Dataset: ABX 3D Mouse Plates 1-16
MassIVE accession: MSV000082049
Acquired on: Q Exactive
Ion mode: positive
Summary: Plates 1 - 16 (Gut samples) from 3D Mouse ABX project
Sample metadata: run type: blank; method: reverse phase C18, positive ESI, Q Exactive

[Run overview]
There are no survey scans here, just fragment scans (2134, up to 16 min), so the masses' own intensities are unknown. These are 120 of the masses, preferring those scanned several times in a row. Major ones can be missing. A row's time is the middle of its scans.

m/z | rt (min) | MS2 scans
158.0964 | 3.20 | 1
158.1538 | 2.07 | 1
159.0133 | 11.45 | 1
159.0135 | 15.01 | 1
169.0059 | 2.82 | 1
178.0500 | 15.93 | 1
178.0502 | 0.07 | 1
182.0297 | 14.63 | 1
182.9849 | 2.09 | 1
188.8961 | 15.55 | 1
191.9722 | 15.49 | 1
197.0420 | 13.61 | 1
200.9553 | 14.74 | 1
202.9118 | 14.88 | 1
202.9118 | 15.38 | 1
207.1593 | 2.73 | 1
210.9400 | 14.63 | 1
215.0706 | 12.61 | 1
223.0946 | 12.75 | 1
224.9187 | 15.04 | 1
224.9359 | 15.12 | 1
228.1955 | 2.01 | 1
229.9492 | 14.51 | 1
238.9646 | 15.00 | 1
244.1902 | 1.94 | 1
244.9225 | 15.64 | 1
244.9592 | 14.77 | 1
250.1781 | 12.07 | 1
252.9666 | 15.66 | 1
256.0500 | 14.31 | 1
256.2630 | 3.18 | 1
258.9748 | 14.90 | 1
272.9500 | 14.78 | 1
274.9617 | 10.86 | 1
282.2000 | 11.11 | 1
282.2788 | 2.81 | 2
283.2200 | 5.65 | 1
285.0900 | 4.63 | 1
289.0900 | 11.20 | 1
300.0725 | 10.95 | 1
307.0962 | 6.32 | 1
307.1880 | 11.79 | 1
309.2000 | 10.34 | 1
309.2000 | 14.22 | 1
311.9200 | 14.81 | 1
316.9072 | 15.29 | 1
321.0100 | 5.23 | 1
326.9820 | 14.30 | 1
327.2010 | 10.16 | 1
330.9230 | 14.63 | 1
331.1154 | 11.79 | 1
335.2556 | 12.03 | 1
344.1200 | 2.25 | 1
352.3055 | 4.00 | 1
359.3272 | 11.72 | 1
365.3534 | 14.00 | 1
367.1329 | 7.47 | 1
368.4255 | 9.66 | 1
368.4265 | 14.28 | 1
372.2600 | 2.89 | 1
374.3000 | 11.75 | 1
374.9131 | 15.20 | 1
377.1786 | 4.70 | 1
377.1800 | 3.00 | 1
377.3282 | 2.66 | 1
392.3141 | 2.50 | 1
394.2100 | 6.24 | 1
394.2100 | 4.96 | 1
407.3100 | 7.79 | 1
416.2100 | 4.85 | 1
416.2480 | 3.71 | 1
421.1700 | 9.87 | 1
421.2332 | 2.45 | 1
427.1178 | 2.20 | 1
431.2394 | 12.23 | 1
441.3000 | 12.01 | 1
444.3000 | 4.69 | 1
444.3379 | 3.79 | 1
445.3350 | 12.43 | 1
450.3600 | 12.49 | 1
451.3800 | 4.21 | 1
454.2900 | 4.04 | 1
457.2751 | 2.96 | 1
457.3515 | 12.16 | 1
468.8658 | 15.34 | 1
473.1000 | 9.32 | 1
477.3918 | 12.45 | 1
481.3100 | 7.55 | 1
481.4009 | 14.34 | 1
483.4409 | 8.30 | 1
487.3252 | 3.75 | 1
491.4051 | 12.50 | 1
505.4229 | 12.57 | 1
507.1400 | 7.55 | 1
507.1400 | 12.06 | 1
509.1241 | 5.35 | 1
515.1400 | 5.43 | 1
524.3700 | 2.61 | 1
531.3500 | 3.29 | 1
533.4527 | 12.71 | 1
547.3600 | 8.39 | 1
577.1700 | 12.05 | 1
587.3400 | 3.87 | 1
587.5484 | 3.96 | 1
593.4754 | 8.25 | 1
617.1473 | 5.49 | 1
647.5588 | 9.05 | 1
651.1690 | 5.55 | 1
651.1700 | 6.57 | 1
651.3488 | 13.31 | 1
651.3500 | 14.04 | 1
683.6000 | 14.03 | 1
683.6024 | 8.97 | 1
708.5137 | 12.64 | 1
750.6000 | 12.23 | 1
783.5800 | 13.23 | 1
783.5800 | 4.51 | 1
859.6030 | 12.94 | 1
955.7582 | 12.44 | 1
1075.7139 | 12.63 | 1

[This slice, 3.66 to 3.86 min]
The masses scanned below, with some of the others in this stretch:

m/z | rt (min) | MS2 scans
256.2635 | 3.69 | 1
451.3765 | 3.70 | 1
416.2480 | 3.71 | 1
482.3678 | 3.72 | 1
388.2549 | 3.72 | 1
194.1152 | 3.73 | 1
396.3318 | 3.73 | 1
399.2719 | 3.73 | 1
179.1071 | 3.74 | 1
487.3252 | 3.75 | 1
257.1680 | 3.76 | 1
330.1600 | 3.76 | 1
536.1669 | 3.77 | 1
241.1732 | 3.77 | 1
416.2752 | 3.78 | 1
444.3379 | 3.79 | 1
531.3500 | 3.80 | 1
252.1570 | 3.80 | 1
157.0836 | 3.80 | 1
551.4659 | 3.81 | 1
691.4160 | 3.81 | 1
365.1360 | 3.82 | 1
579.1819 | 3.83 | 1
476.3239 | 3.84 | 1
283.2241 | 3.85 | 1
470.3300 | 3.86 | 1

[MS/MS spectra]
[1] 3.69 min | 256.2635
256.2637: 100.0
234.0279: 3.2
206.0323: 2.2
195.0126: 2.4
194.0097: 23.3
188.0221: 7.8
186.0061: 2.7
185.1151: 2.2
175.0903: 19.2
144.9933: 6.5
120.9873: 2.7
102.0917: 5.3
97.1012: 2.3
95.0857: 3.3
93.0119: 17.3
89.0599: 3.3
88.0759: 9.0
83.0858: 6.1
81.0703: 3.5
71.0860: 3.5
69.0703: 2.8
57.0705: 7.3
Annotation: Ion formula probably C16H34NO+.

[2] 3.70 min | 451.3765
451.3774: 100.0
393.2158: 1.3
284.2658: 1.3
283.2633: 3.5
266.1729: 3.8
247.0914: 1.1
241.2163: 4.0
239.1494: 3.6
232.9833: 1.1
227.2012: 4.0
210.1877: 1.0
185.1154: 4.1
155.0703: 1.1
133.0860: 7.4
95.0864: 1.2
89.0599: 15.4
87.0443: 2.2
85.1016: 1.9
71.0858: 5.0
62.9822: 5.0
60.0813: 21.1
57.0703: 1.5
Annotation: Fragments with one fitting formula: 95.0864 C7H11+, 89.0599 C4H9O2+, 87.0443 C4H7O2+, 85.1016 C6H13+, 71.0858 C5H11+, 60.0813 C3H10N+, 57.0703 C4H9+. Often a marker: 89.0599 (polyethylene glycol unit); isomers are possible. No formula scored well. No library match.

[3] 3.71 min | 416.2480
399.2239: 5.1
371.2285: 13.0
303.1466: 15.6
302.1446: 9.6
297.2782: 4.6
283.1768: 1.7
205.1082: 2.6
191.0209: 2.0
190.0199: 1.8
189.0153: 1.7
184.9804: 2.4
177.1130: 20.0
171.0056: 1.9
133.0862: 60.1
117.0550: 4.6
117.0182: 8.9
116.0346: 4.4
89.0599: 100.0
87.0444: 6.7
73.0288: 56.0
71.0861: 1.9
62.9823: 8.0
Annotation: Ion C17H38NO10+, likely [M+NH4]+ of C17H34O10; structure open. Estimated probability 0.87. Class: Carboxylic acids and derivatives.
Chance of each structure for C17H34O10 [M+NH4]+:
  O=COCCOCCOCCOCCOCCOCCOCCOCCO (in silico) (21%)
  something else (79%)
Peak assignments:
  399.2239 = C17H35O10+
  371.2285 = C16H35O9+
  302.1446 = C10H24NO9+
  177.1130 = C8H17O4+
  133.0862 = C6H13O3+
  117.0550 = C5H9O3+
  117.0182 = C4H5O4+
  89.0599 = C4H9O2+
  87.0444 = C4H7O2+
  73.0288 = C3H5O2+

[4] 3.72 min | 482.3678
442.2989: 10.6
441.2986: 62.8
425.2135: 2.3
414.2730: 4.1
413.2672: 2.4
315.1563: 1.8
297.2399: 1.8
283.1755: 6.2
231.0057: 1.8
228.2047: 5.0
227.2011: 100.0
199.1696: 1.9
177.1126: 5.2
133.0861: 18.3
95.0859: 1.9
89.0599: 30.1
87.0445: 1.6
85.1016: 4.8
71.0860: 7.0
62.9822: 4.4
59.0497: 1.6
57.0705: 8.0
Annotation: Ion C24H52NO8+, likely [M+NH4]+ of C24H48O8; structure open. Estimated probability 0.94.
Chance of each structure for C24H48O8 [M+NH4]+:
  CCCCCCCCCCCC(=O)OCCOCCOCCOCCOCCOCCO (52%)
  something else (48%)
Peak assignments:
  283.1755 = C12H27O7+
  227.2011 = C14H27O2+
  177.1126 = C8H17O4+
  133.0861 = C6H13O3+
  89.0599 = C4H9O2+
  85.1016 = C6H13+
  71.0860 = C5H11+
  57.0705 = C4H9+

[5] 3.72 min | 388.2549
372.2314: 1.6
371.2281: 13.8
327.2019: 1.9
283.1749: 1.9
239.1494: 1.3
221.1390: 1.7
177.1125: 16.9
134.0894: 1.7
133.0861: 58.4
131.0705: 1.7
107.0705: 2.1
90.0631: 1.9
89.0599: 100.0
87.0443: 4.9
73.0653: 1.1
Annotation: Likely Octaethylene glycol, OCCOCCOCCOCCOCCOCCOCCOCCO (C16H34O9, [M+NH4]+). Estimated probability 0.90. Class: Organooxygen compounds.
Chance of each structure for C16H34O9 [M+NH4]+:
  Octaethylene glycol, OCCOCCOCCOCCOCCOCCOCCOCCO (90%)
  something else (10%)
Peak assignments:
  371.2281 = C16H35O9+
  177.1125 = C8H17O4+
  133.0861 = C6H13O3+
  89.0599 = C4H9O2+
  87.0443 = C4H7O2+

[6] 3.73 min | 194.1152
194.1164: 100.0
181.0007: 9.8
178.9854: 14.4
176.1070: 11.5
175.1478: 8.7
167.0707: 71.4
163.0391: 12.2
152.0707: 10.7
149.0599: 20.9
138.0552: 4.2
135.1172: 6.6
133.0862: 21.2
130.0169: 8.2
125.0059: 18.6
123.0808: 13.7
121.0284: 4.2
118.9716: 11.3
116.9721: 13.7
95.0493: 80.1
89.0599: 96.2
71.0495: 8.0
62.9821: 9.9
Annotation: Fragments with one fitting formula: 89.0599 C4H9O2+. Often a marker: 89.0599 (polyethylene glycol unit); isomers are possible. No formula scored well. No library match.

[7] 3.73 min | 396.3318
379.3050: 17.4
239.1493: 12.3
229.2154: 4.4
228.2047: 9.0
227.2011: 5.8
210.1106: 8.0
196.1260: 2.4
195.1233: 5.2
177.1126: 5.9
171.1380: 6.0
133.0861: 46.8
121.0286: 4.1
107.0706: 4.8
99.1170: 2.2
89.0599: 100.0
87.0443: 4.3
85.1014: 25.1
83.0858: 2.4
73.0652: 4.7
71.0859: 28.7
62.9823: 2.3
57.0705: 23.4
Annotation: Tentatively 2-[2-[2-[2-(2-decoxyethoxy)ethoxy]ethoxy]ethoxy]ethanol, CCCCCCCCCCOCCOCCOCCOCCOCCO or a related isomer (C20H42O6, [M+NH4]+). Estimated probability 0.52.
Chance of each structure for C20H42O6 [M+NH4]+:
  2-[2-[2-[2-(2-decoxyethoxy)ethoxy]ethoxy]ethoxy]ethanol, CCCCCCCCCCOCCOCCOCCOCCOCCO (32%)
  CCCCC(C)CCCCOCCOCCOCCOCCOCCO (6%)
  CCCCCCC(C)CCOCCOCCOCCOCCOCCO (5%)
  CC(C)CCCCCCCOCCOCCOCCOCCOCCO (4%)
  CCCCCC(C)CCCOCCOCCOCCOCCOCCO (4%)
  something else (49%)
Peak assignments:
  379.3050 = C20H43O6+
  239.1493 = C10H23O6+
  195.1233 = C8H19O5+
  177.1126 = C8H17O4+
  171.1380 = C10H19O2+
  133.0861 = C6H13O3+
  107.0706 = C4H11O3+
  89.0599 = C4H9O2+
  87.0443 = C4H7O2+
  85.1014 = C6H13+
  73.0652 = C4H9O+
  71.0859 = C5H11+
  57.0705 = C4H9+

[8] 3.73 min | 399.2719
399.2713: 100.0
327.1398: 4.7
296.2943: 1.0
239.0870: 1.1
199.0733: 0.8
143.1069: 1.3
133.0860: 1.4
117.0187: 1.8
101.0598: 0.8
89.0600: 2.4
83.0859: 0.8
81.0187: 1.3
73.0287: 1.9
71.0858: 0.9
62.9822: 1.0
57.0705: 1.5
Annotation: Fragments with one fitting formula: 89.0600 C4H9O2+, 83.0859 C6H11+, 73.0287 C3H5O2+, 71.0858 C5H11+, 57.0705 C4H9+. Often a marker: 89.0600 (polyethylene glycol unit); isomers are possible. No formula scored well. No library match.

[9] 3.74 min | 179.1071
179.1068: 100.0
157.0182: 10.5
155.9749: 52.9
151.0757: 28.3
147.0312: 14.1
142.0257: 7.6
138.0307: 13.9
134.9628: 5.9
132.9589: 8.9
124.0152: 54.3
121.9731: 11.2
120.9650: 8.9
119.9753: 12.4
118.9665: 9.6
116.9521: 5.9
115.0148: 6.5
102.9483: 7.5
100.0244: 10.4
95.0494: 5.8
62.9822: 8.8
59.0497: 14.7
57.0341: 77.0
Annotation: Ion C11H15O2+, likely [M+H]+ of C11H14O2; structure open.

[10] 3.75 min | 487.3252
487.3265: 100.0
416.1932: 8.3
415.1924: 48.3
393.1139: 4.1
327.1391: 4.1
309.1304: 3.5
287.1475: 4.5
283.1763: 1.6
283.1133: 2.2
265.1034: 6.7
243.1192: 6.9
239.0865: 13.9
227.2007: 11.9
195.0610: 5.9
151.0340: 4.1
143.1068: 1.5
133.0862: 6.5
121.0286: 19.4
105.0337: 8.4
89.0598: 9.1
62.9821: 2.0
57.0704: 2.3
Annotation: Elutes with scan 4, and the two masses fit one molecule, C24H48O8, as [M+NH4]+ there and [M+Na]+ here. That would make the ion C24H48NaO8+.

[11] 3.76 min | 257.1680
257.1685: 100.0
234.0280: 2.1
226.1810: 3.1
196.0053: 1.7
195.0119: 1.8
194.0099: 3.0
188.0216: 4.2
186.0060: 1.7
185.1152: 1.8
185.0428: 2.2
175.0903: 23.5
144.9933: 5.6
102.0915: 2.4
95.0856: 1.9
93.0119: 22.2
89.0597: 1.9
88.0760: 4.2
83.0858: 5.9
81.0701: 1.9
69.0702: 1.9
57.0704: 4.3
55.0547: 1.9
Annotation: Fragments with one fitting formula: 95.0856 C7H11+, 88.0760 C4H10NO+, 83.0858 C6H11+, 81.0701 C6H9+, 69.0702 C5H9+, 57.0704 C4H9+, 55.0547 C4H7+. Formula candidates: C13H25N2OS+ 0.32. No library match.

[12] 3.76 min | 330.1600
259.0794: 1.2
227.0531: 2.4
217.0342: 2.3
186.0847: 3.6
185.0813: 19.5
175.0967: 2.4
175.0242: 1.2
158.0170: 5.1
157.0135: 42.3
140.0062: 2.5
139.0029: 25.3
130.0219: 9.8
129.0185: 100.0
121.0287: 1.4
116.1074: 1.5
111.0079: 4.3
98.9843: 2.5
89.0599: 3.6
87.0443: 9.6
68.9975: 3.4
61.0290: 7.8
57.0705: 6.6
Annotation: Fragments with one fitting formula: 87.0443 C4H7O2+, 61.0290 C2H5O2+, 57.0705 C4H9+. No formula scored well. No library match.

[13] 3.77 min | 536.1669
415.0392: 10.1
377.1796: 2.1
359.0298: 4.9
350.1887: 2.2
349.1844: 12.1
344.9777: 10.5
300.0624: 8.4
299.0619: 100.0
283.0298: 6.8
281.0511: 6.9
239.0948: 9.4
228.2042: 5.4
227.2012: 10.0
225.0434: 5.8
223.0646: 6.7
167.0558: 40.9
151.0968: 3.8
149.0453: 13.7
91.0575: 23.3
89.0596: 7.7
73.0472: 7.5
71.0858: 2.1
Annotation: Likely siloxane background ion. Estimated probability 0.95.

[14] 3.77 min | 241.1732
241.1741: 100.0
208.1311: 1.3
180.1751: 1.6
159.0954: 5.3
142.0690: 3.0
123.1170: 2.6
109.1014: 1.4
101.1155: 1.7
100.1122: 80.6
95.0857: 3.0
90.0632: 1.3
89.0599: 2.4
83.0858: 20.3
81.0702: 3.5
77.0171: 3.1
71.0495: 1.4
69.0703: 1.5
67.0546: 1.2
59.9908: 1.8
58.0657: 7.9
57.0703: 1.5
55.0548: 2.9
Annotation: Level 3: C13H24N2S | [M+H]+ | N,N'-Dicyclohexylthiourea or isomer | S=C(NC1CCCCC1)NC1CCCCC1.
Peak assignments:
  241.1741 = C13H25N2S+ (precursor)
  159.0954 = C7H15N2S+
  142.0690 = C7H12NS+
  100.1122 = C6H14N+
  83.0858 = C6H11+
  59.9908 = CH2NS+
  55.0548 = C4H7+

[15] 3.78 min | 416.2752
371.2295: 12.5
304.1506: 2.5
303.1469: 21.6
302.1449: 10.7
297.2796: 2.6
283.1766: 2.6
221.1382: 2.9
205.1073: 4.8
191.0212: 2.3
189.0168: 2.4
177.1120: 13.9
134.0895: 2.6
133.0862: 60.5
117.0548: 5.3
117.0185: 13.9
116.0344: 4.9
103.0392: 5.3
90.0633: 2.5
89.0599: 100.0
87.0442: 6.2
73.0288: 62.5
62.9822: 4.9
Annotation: Fragments with one fitting formula: 117.0548 C5H9O3+, 103.0392 C4H7O3+, 89.0599 C4H9O2+, 87.0442 C4H7O2+, 73.0288 C3H5O2+. Often a marker: 89.0599 (polyethylene glycol unit); isomers are possible. Formula candidates: C20H38N3O6+ 0.09. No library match.

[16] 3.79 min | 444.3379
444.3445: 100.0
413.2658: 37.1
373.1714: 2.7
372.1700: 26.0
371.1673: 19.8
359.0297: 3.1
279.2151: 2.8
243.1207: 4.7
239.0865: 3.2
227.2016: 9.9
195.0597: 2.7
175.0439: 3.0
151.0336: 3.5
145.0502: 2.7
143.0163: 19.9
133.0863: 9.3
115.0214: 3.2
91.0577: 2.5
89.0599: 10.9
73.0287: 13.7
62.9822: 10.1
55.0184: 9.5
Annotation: Fragments with one fitting formula: 89.0599 C4H9O2+, 73.0287 C3H5O2+, 55.0184 C3H3O+. Often a marker: 89.0599 (polyethylene glycol unit); isomers are possible. No formula scored well. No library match.

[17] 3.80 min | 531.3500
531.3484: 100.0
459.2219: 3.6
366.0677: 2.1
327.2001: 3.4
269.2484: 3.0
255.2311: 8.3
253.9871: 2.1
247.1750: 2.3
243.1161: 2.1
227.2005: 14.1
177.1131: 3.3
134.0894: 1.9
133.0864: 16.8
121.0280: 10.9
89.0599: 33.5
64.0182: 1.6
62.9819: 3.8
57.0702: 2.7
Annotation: Fragments with one fitting formula: 89.0599 C4H9O2+, 57.0702 C4H9+. Often a marker: 89.0599 (polyethylene glycol unit); isomers are possible. No formula scored well. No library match.

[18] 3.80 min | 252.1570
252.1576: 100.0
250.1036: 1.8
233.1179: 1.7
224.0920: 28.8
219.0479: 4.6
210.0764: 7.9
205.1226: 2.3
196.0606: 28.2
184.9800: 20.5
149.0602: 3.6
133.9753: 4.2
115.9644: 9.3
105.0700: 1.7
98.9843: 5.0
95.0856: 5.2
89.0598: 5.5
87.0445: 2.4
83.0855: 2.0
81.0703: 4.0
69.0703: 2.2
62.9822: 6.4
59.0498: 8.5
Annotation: Fragments with one fitting formula: 95.0856 C7H11+, 89.0598 C4H9O2+, 87.0445 C4H7O2+, 83.0855 C6H11+, 81.0703 C6H9+, 69.0703 C5H9+, 59.0498 C3H7O+. Often a marker: 89.0598 (polyethylene glycol unit); isomers are possible. No formula scored well. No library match.

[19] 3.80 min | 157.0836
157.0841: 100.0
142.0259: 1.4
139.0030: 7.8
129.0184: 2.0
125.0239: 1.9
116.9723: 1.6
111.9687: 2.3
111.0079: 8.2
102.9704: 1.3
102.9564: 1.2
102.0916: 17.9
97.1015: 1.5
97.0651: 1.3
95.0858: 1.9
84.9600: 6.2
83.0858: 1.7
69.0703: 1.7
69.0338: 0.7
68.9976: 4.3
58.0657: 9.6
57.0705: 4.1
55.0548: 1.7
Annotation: Fragments with one fitting formula: 57.0705 C4H9+. No formula scored well. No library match.

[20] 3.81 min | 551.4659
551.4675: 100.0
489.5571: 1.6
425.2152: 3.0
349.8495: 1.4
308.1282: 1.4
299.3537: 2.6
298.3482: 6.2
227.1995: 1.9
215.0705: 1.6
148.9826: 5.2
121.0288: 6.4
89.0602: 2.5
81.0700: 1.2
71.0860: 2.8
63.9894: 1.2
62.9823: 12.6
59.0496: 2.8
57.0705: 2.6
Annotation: Fragments with one fitting formula: 89.0602 C4H9O2+, 81.0700 C6H9+, 71.0860 C5H11+, 59.0496 C3H7O+, 57.0705 C4H9+. Often a marker: 89.0602 (polyethylene glycol unit); isomers are possible. No formula scored well. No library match.

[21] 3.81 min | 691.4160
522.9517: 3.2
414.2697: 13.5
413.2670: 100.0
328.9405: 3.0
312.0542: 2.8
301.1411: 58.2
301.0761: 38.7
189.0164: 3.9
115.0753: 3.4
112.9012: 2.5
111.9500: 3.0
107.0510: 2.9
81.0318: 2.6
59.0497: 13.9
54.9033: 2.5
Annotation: Ion C40H60NaO8+, likely [M+Na]+ of C40H60O8; structure open. Estimated probability 0.79.
Peak assignments:
  301.1411 = C16H22NaO4+
  59.0497 = C3H7O+

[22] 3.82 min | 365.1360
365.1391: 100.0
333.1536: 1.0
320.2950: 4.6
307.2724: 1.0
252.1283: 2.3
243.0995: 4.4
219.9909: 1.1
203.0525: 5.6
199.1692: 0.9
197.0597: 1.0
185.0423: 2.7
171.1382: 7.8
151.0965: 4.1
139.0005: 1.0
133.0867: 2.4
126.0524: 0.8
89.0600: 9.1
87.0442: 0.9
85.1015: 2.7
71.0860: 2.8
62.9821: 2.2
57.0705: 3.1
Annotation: Fragments with one fitting formula: 133.0867 C6H13O3+, 89.0600 C4H9O2+, 87.0442 C4H7O2+, 85.1015 C6H13+, 71.0860 C5H11+, 57.0705 C4H9+. Often a marker: 133.0867 (polyethylene glycol unit), 89.0600 (polyethylene glycol unit); isomers are possible. No formula scored well. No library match.

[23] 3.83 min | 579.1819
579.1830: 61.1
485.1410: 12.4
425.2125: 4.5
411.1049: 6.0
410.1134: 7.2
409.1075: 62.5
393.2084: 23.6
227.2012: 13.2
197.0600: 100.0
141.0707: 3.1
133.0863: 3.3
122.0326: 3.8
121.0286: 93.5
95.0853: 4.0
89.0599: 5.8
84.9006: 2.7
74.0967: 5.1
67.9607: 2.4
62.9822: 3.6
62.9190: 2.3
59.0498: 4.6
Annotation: Ion formula probably C38H27O6+. Estimated probability 0.51.
Peak assignments:
  579.1830 = C38H27O6+ (precursor)
  485.1410 = C32H21O5+
  411.1049 = C29H15O3+
  409.1075 = C26H17O5+
  197.0600 = C13H9O2+
  59.0498 = C3H7O+

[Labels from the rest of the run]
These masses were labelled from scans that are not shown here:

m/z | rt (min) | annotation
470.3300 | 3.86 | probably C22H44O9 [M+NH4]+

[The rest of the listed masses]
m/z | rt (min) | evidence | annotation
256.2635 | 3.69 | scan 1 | tentatively C16H34NO+
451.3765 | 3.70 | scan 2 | unknown
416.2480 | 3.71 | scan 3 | probably C17H34O10 [M+NH4]+
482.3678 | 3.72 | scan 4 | probably C24H48O8 [M+NH4]+
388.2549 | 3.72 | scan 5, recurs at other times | likely Octaethylene glycol, C16H34O9 [M+NH4]+, usually a lab contaminant (perhaps background, or a peak's tail)
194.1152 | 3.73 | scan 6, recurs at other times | unknown (perhaps background, or a peak's tail)
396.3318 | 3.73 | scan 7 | tentatively 2-[2-[2-[2-(2-decoxyethoxy)ethoxy]ethoxy]ethoxy]ethanol or an isomer, C20H42O6 [M+NH4]+, usually a lab contaminant
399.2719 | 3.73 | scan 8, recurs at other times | unknown (perhaps background, or a peak's tail)
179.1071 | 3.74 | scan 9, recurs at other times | probably C11H14O2 [M+H]+ (perhaps background, or a peak's tail)
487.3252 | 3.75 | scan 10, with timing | probably [M+Na]+ of the molecule that gives 482.3678 (C24H48O8)
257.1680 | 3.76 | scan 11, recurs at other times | unknown (perhaps background, or a peak's tail)
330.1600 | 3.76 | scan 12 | unknown
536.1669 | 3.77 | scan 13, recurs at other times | probably a siloxane background ion (perhaps background, or a peak's tail)
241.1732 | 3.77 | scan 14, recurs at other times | tentatively N,N'-Dicyclohexylthiourea or an isomer, C13H24N2S [M+H]+, usually a lab contaminant (perhaps background, or a peak's tail)
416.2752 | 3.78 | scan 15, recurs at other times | unknown (perhaps background, or a peak's tail)
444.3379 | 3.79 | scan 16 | unknown
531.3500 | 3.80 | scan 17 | unknown
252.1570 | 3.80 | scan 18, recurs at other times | unknown (perhaps background, or a peak's tail)
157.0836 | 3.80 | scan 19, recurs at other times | unknown (perhaps background, or a peak's tail)
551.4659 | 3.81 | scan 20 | unknown
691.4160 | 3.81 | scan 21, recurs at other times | probably C40H60O8 [M+Na]+ (perhaps background, or a peak's tail)
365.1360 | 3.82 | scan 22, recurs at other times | unknown (perhaps background, or a peak's tail)
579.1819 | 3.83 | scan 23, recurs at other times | tentatively C38H27O6+ (perhaps background, or a peak's tail)
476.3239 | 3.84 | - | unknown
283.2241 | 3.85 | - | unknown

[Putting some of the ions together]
- At 3.72 min, 2 masses probably come from one molecule, C24H48O8: 482.3678 [M+NH4]+ and 487.3252 [M+Na]+.